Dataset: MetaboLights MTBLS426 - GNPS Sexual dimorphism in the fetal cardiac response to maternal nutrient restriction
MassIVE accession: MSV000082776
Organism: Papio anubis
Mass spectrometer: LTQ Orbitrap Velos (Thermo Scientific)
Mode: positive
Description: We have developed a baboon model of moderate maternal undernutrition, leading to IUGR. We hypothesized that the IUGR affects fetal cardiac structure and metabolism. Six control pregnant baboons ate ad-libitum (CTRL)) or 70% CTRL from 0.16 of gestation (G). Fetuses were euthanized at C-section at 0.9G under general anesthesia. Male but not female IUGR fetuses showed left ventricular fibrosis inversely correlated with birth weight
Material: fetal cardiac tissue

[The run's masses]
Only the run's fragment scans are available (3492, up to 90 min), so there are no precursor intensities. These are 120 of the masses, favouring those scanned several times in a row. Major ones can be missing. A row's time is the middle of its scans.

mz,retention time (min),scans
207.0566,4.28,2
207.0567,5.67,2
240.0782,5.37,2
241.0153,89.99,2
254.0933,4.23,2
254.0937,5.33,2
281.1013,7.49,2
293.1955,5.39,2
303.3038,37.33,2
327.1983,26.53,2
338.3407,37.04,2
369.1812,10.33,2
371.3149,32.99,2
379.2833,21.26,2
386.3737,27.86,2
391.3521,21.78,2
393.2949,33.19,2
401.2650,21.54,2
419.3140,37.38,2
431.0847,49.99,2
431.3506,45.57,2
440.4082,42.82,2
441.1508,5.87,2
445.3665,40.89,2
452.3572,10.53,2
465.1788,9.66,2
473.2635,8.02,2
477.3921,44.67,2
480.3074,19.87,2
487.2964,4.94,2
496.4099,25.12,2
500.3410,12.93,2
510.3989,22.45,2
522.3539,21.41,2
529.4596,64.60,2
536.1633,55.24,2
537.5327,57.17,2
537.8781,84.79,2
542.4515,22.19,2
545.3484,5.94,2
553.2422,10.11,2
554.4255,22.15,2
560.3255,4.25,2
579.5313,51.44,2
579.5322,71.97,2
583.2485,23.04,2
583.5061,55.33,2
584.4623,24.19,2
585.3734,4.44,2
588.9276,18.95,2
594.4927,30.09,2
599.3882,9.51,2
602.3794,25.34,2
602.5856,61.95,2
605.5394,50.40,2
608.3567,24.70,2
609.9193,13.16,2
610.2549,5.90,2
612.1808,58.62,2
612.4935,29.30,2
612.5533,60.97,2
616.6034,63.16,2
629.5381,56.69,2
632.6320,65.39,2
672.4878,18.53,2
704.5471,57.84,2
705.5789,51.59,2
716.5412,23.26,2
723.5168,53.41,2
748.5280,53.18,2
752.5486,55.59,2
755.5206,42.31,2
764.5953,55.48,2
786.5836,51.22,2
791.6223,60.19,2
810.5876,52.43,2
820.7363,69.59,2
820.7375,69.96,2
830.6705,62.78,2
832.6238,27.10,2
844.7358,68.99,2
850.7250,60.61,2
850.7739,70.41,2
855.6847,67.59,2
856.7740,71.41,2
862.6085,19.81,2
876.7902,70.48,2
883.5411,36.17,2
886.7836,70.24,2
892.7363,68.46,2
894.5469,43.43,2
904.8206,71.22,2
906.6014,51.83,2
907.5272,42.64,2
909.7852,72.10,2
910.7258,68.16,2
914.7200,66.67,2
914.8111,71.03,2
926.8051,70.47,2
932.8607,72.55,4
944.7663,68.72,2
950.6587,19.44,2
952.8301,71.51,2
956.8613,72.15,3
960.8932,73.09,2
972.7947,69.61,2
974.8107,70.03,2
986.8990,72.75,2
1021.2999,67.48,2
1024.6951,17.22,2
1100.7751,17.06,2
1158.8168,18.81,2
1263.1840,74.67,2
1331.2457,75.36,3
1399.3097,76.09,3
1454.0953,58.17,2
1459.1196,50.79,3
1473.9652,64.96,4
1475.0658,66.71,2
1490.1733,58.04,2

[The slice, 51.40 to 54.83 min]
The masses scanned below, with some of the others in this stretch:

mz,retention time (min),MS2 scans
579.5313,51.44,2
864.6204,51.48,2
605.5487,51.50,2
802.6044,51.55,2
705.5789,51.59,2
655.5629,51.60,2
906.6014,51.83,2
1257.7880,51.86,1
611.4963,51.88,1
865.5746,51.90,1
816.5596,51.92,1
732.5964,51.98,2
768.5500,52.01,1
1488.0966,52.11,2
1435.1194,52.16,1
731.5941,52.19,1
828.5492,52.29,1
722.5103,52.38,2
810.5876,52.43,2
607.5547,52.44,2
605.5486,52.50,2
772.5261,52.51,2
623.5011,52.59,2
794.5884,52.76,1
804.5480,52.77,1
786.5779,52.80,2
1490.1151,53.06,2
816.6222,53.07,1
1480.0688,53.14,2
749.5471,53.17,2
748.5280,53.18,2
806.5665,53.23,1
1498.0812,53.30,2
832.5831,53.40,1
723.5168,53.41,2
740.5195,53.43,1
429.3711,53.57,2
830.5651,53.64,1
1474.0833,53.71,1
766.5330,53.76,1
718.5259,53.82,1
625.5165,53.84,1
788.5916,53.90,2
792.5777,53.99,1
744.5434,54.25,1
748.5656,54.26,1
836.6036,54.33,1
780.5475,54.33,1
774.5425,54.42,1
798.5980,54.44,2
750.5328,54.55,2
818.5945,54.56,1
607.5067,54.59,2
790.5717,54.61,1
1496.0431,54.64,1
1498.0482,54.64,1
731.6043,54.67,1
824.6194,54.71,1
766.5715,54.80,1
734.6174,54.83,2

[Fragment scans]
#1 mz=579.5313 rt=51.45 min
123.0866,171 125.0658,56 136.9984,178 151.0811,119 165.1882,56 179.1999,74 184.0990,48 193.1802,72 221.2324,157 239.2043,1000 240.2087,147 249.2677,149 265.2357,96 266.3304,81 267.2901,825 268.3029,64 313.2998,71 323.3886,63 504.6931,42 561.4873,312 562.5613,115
Ion formula C37H71O4+; adduct and structure open. A better scan would help confirm this.

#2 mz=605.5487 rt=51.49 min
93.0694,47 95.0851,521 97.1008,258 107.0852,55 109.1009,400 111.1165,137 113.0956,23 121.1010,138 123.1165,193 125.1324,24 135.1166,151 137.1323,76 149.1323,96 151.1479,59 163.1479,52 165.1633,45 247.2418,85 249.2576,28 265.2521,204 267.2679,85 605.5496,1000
C39H73O4+; most likely C39H74O5 as [M+H-H2O]+. No structure assigned. Estimated probability 0.95. Likely class: Glycerolipids.
Peak assignments: m/z 93.0694 C7H9+ | m/z 95.0851 C7H11+ | m/z 97.1008 C7H13+ | m/z 107.0852 C8H11+ | m/z 109.1009 C8H13+ | m/z 111.1165 C8H15+ | m/z 113.0956 C7H13O+ | m/z 121.1010 C9H13+ | m/z 123.1165 C9H15+ | m/z 125.1324 C9H17+ | m/z 135.1166 C10H15+ | m/z 137.1323 C10H17+ | m/z 149.1323 C11H17+ | m/z 151.1479 C11H19+ | m/z 163.1479 C12H19+ | m/z 165.1633 C12H21+ | m/z 247.2418 C18H31+ | m/z 249.2576 C18H33+ | m/z 265.2521 C18H33O+ | m/z 267.2679 C18H35O+ | m/z 605.5496 C39H73O4+ precursor

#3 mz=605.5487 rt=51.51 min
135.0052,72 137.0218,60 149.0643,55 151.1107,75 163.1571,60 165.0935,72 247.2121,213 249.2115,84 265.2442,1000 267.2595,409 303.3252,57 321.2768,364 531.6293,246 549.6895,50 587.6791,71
Ion formula C39H73O4+; adduct and structure open. A better scan would help confirm this. Some main peaks are unassigned, so the spectrum may be mixed.

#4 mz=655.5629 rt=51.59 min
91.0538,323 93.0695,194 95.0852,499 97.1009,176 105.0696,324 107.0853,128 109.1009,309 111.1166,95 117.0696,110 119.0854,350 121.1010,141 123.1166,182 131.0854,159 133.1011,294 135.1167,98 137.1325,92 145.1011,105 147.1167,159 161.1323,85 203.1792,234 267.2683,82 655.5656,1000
C43H75O4+; most likely C43H76O5 as [M+H-H2O]+. No structure assigned. Estimated probability 0.97. Likely class: Glycerolipids.
Peak assignments: m/z 91.0538 C7H7+ | m/z 93.0695 C7H9+ | m/z 95.0852 C7H11+ | m/z 97.1009 C7H13+ | m/z 105.0696 C8H9+ | m/z 107.0853 C8H11+ | m/z 109.1009 C8H13+ | m/z 111.1166 C8H15+ | m/z 117.0696 C9H9+ | m/z 119.0854 C9H11+ | m/z 121.1010 C9H13+ | m/z 123.1166 C9H15+ | m/z 131.0854 C10H11+ | m/z 133.1011 C10H13+ | m/z 135.1167 C10H15+ | m/z 137.1325 C10H17+ | m/z 145.1011 C11H13+ | m/z 147.1167 C11H15+ | m/z 161.1323 C12H17+ | m/z 203.1792 C15H23+ | m/z 267.2683 C18H35O+ | m/z 655.5656 C43H75O4+ precursor

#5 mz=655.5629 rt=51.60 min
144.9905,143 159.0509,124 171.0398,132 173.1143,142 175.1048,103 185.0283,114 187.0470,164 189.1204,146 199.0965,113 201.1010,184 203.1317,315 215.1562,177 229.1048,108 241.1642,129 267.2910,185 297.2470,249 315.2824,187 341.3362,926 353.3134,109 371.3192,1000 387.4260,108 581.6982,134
Ion formula C43H75O4+; adduct and structure open. A better scan would help confirm this. Some main peaks are unassigned, so the spectrum may be mixed.

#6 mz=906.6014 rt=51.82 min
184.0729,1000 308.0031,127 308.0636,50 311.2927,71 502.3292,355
Level 3: PC 46:12 | C54H84NO8P | [M+H]+.
Peak assignments: m/z 184.0729 C5H15NO4P+ | m/z 311.2927 C20H39O2+

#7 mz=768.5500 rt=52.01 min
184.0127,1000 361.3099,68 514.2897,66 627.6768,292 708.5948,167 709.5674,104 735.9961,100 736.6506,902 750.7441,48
Best ion formula, uncertain: C43H79NO8P+. Some main peaks are unassigned, so the spectrum may be mixed.

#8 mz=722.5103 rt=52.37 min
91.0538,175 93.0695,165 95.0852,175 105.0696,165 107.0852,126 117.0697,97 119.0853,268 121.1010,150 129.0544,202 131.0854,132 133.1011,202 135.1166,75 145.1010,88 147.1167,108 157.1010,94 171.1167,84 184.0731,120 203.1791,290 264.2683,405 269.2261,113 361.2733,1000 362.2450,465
Ion formula C41H73NO7P+; adduct and structure open. Estimated probability 1.00. Likely class: Glycerophospholipids.
Peak assignments: m/z 91.0538 C7H7+ | m/z 93.0695 C7H9+ | m/z 95.0852 C7H11+ | m/z 105.0696 C8H9+ | m/z 107.0852 C8H11+ | m/z 117.0697 C9H9+ | m/z 119.0853 C9H11+ | m/z 121.1010 C9H13+ | m/z 129.0544 C6H9O3+ | m/z 131.0854 C10H11+ | m/z 133.1011 C10H13+ | m/z 135.1166 C10H15+ | m/z 145.1010 C11H13+ | m/z 147.1167 C11H15+ | m/z 157.1010 C12H13+ | m/z 171.1167 C13H15+ | m/z 184.0731 C5H15NO4P+ | m/z 203.1791 C15H23+ | m/z 264.2683 C18H34N+ | m/z 269.2261 C20H29+ | m/z 361.2733 C23H37O3+

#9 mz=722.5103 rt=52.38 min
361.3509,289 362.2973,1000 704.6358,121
Ion formula C41H73NO7P+; adduct and structure open. Estimated probability 0.98. Likely class: Glycerophospholipids. A better scan would help confirm this.

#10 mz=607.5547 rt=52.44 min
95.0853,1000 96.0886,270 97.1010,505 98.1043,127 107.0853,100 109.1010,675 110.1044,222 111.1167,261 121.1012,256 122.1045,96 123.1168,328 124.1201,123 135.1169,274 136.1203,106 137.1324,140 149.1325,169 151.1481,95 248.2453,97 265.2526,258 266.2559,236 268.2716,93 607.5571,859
Best ion formula, uncertain: C39H73O4+.

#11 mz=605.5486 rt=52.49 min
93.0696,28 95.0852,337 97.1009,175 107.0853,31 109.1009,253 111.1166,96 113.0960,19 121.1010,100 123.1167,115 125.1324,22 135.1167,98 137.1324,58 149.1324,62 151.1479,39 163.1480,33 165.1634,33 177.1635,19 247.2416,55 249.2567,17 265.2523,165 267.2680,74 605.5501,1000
C39H73O4+; most likely C39H74O5 as [M+H-H2O]+. No structure assigned. Estimated probability 0.95. Likely class: Glycerolipids.
Peak assignments: m/z 93.0696 C7H9+ | m/z 95.0852 C7H11+ | m/z 97.1009 C7H13+ | m/z 107.0853 C8H11+ | m/z 109.1009 C8H13+ | m/z 111.1166 C8H15+ | m/z 113.0960 C7H13O+ | m/z 121.1010 C9H13+ | m/z 123.1167 C9H15+ | m/z 125.1324 C9H17+ | m/z 135.1167 C10H15+ | m/z 137.1324 C10H17+ | m/z 149.1324 C11H17+ | m/z 151.1479 C11H19+ | m/z 163.1480 C12H19+ | m/z 165.1634 C12H21+ | m/z 177.1635 C13H21+ | m/z 247.2416 C18H31+ | m/z 249.2567 C18H33+ | m/z 265.2523 C18H33O+ | m/z 267.2680 C18H35O+ | m/z 605.5501 C39H73O4+ precursor

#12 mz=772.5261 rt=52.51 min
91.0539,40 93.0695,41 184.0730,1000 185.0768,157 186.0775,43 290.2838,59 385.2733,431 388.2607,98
Ion formula C45H75NO7P+; adduct and structure open. Estimated probability 0.99. Likely class: Glycerophospholipids.
Peak assignments: m/z 91.0539 C7H7+ | m/z 93.0695 C7H9+ | m/z 184.0730 C5H15NO4P+ | m/z 290.2838 C20H36N+ | m/z 385.2733 C25H37O3+

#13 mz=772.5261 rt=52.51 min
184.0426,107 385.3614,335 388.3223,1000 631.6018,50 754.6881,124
Ion formula C45H75NO7P+; adduct and structure open. Estimated probability 0.97. Likely class: Glycerophospholipids. A better scan would help confirm this.
Peak assignments: m/z 388.3223 C25H42NO2+

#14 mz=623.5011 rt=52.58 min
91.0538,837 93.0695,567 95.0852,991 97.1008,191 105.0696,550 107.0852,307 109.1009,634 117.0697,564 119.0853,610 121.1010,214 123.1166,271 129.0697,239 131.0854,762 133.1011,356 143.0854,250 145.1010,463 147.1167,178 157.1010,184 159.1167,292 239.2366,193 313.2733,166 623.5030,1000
C41H67O4+; most likely C41H68O5 as [M+H-H2O]+. No structure assigned. Estimated probability 0.96. Likely class: Glycerolipids.
Peak assignments: m/z 91.0538 C7H7+ | m/z 93.0695 C7H9+ | m/z 95.0852 C7H11+ | m/z 97.1008 C7H13+ | m/z 105.0696 C8H9+ | m/z 107.0852 C8H11+ | m/z 109.1009 C8H13+ | m/z 117.0697 C9H9+ | m/z 119.0853 C9H11+ | m/z 121.1010 C9H13+ | m/z 123.1166 C9H15+ | m/z 129.0697 C10H9+ | m/z 131.0854 C10H11+ | m/z 133.1011 C10H13+ | m/z 143.0854 C11H11+ | m/z 145.1010 C11H13+ | m/z 147.1167 C11H15+ | m/z 157.1010 C12H13+ | m/z 159.1167 C12H15+ | m/z 239.2366 C16H31O+ | m/z 313.2733 C19H37O3+ | m/z 623.5030 C41H67O4+ precursor

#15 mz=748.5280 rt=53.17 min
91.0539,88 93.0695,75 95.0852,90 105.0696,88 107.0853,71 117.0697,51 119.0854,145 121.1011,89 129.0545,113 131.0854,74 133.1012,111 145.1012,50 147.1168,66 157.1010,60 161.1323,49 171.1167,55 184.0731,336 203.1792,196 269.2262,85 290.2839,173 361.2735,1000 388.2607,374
Ion formula C43H75NO7P+; adduct and structure open. Estimated probability 1.00. Likely class: Glycerophospholipids.
Peak assignments: m/z 91.0539 C7H7+ | m/z 93.0695 C7H9+ | m/z 95.0852 C7H11+ | m/z 105.0696 C8H9+ | m/z 107.0853 C8H11+ | m/z 117.0697 C9H9+ | m/z 119.0854 C9H11+ | m/z 121.1011 C9H13+ | m/z 129.0545 C6H9O3+ | m/z 131.0854 C10H11+ | m/z 133.1012 C10H13+ | m/z 145.1012 C11H13+ | m/z 147.1168 C11H15+ | m/z 157.1010 C12H13+ | m/z 161.1323 C12H17+ | m/z 171.1167 C13H15+ | m/z 184.0731 C5H15NO4P+ | m/z 203.1792 C15H23+ | m/z 269.2262 C20H29+ | m/z 290.2839 C20H36N+ | m/z 361.2735 C23H37O3+

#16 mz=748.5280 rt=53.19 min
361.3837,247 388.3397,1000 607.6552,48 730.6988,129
Ion formula C43H75NO7P+; adduct and structure open. Estimated probability 0.97. Likely class: Glycerophospholipids. A better scan would help confirm this.
Peak assignments: m/z 361.3837 C26H49+ | m/z 388.3397 C22H46NO4+

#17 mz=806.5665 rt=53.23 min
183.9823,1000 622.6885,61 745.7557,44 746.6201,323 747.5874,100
Best ion formula, uncertain: C46H81NO8P+. A better scan would help confirm this. Some main peaks are unassigned, so the spectrum may be mixed.

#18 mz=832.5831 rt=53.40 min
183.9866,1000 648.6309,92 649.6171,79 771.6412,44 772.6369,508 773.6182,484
Best ion formula, uncertain: C48H83NO8P+.

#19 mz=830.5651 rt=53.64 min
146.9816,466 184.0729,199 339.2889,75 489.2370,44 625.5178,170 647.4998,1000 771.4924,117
C46H82NNaO8P+; most likely C46H82NO8P as [M+Na]+. No structure assigned. Estimated probability 0.78. Likely class: Glycerophospholipids.
Peak assignments: m/z 146.9816 C2H5NaO4P+ | m/z 339.2889 C21H39O3+ | m/z 489.2370 C25H39NaO6P+ | m/z 771.4924 C43H73NaO8P+ loss of C3H9N

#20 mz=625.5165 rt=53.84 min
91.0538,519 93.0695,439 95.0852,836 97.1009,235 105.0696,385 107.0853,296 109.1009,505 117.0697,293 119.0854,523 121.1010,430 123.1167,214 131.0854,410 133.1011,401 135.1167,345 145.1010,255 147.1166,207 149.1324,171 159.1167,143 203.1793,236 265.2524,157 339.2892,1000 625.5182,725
C41H69O4+; most likely C41H70O5 as [M+H-H2O]+. No structure assigned. Estimated probability 0.98. Likely class: Glycerolipids.
Peak assignments: m/z 91.0538 C7H7+ | m/z 93.0695 C7H9+ | m/z 95.0852 C7H11+ | m/z 97.1009 C7H13+ | m/z 105.0696 C8H9+ | m/z 107.0853 C8H11+ | m/z 109.1009 C8H13+ | m/z 117.0697 C9H9+ | m/z 119.0854 C9H11+ | m/z 121.1010 C9H13+ | m/z 123.1167 C9H15+ | m/z 131.0854 C10H11+ | m/z 133.1011 C10H13+ | m/z 135.1167 C10H15+ | m/z 145.1010 C11H13+ | m/z 147.1166 C11H15+ | m/z 149.1324 C11H17+ | m/z 159.1167 C12H15+ | m/z 203.1793 C15H23+ | m/z 265.2524 C18H33O+ | m/z 339.2892 C21H39O3+ | m/z 625.5182 C41H69O4+ precursor

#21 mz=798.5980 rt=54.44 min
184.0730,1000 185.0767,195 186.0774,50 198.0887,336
Ion formula C45H85NO8P+; adduct and structure open. Estimated probability 0.99. Likely class: Glycerophospholipids.
Peak assignments: m/z 184.0730 C5H15NO4P+ | m/z 198.0887 C6H17NO4P+

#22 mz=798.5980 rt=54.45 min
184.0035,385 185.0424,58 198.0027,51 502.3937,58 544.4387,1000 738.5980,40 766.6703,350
C45H85NO8P+; most likely C45H84NO8P as [M+H]+. No structure assigned. Estimated probability 0.92. Likely class: Glycerophospholipids. A better scan would help confirm this.

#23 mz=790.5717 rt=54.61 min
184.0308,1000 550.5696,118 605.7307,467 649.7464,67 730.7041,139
Tentatively the lipid PC 38:5 (C46H82NO8P, [M+H-H2O]+). Estimated probability 0.59.

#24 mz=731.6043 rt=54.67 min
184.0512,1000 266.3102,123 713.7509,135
Candidate ion formulas, none certain: C41H84N2O6P+, score 0.12. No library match.

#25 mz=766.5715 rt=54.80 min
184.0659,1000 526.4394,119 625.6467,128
Best ion formula, uncertain: C44H81NO7P+. A better scan would help confirm this.

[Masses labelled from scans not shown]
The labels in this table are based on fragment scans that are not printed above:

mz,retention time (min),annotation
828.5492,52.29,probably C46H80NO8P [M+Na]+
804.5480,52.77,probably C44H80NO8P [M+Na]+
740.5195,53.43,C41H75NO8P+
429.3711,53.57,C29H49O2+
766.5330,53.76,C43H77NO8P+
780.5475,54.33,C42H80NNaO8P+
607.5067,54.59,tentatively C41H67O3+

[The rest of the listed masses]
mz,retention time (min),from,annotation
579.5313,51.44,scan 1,probably C37H71O4+
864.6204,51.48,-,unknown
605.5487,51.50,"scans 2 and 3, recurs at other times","probably C39H74O5 [M+H-H2O]+ (perhaps background, or a peak's tail)"
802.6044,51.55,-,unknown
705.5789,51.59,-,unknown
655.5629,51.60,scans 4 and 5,probably C43H76O5 [M+H-H2O]+
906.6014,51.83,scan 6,"PC 46:12, C54H84NO8P [M+H]+"
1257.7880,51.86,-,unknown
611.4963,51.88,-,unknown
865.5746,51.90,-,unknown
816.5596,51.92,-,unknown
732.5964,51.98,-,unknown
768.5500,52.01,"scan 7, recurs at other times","tentatively C43H79NO8P+ (the spectrum may be mixed) (perhaps background, or a peak's tail)"
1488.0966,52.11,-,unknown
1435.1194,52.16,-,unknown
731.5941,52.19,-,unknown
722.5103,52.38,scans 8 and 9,C41H73NO7P+
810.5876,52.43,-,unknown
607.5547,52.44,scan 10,perhaps an isotope peak of C39H73O4+
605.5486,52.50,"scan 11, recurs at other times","probably C39H74O5 [M+H-H2O]+ (perhaps background, or a peak's tail)"
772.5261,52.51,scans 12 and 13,C45H75NO7P+
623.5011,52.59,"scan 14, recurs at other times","probably C41H68O5 [M+H-H2O]+ (perhaps background, or a peak's tail)"
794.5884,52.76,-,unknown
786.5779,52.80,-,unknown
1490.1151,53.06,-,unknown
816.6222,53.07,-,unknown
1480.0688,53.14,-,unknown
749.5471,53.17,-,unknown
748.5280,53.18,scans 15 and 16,C43H75NO7P+
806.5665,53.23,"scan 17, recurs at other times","tentatively C46H81NO8P+ (the spectrum may be mixed) (perhaps background, or a peak's tail)"
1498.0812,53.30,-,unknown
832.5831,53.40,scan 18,tentatively C48H83NO8P+
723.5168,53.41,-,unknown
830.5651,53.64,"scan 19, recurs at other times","probably C46H82NO8P [M+Na]+ (perhaps background, or a peak's tail)"
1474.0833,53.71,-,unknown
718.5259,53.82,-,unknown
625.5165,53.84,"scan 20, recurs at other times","probably C41H70O5 [M+H-H2O]+ (perhaps background, or a peak's tail)"
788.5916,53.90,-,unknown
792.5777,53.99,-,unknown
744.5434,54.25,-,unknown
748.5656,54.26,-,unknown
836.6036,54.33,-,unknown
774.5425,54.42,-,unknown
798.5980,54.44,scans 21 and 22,probably C45H84NO8P [M+H]+
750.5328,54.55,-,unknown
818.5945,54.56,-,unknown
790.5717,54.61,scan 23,"tentatively PC 38:5, C46H82NO8P [M+H-H2O]+"
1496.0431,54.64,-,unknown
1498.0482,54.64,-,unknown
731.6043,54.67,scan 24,unknown
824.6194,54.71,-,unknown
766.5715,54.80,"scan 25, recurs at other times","tentatively C44H81NO7P+ (perhaps background, or a peak's tail)"
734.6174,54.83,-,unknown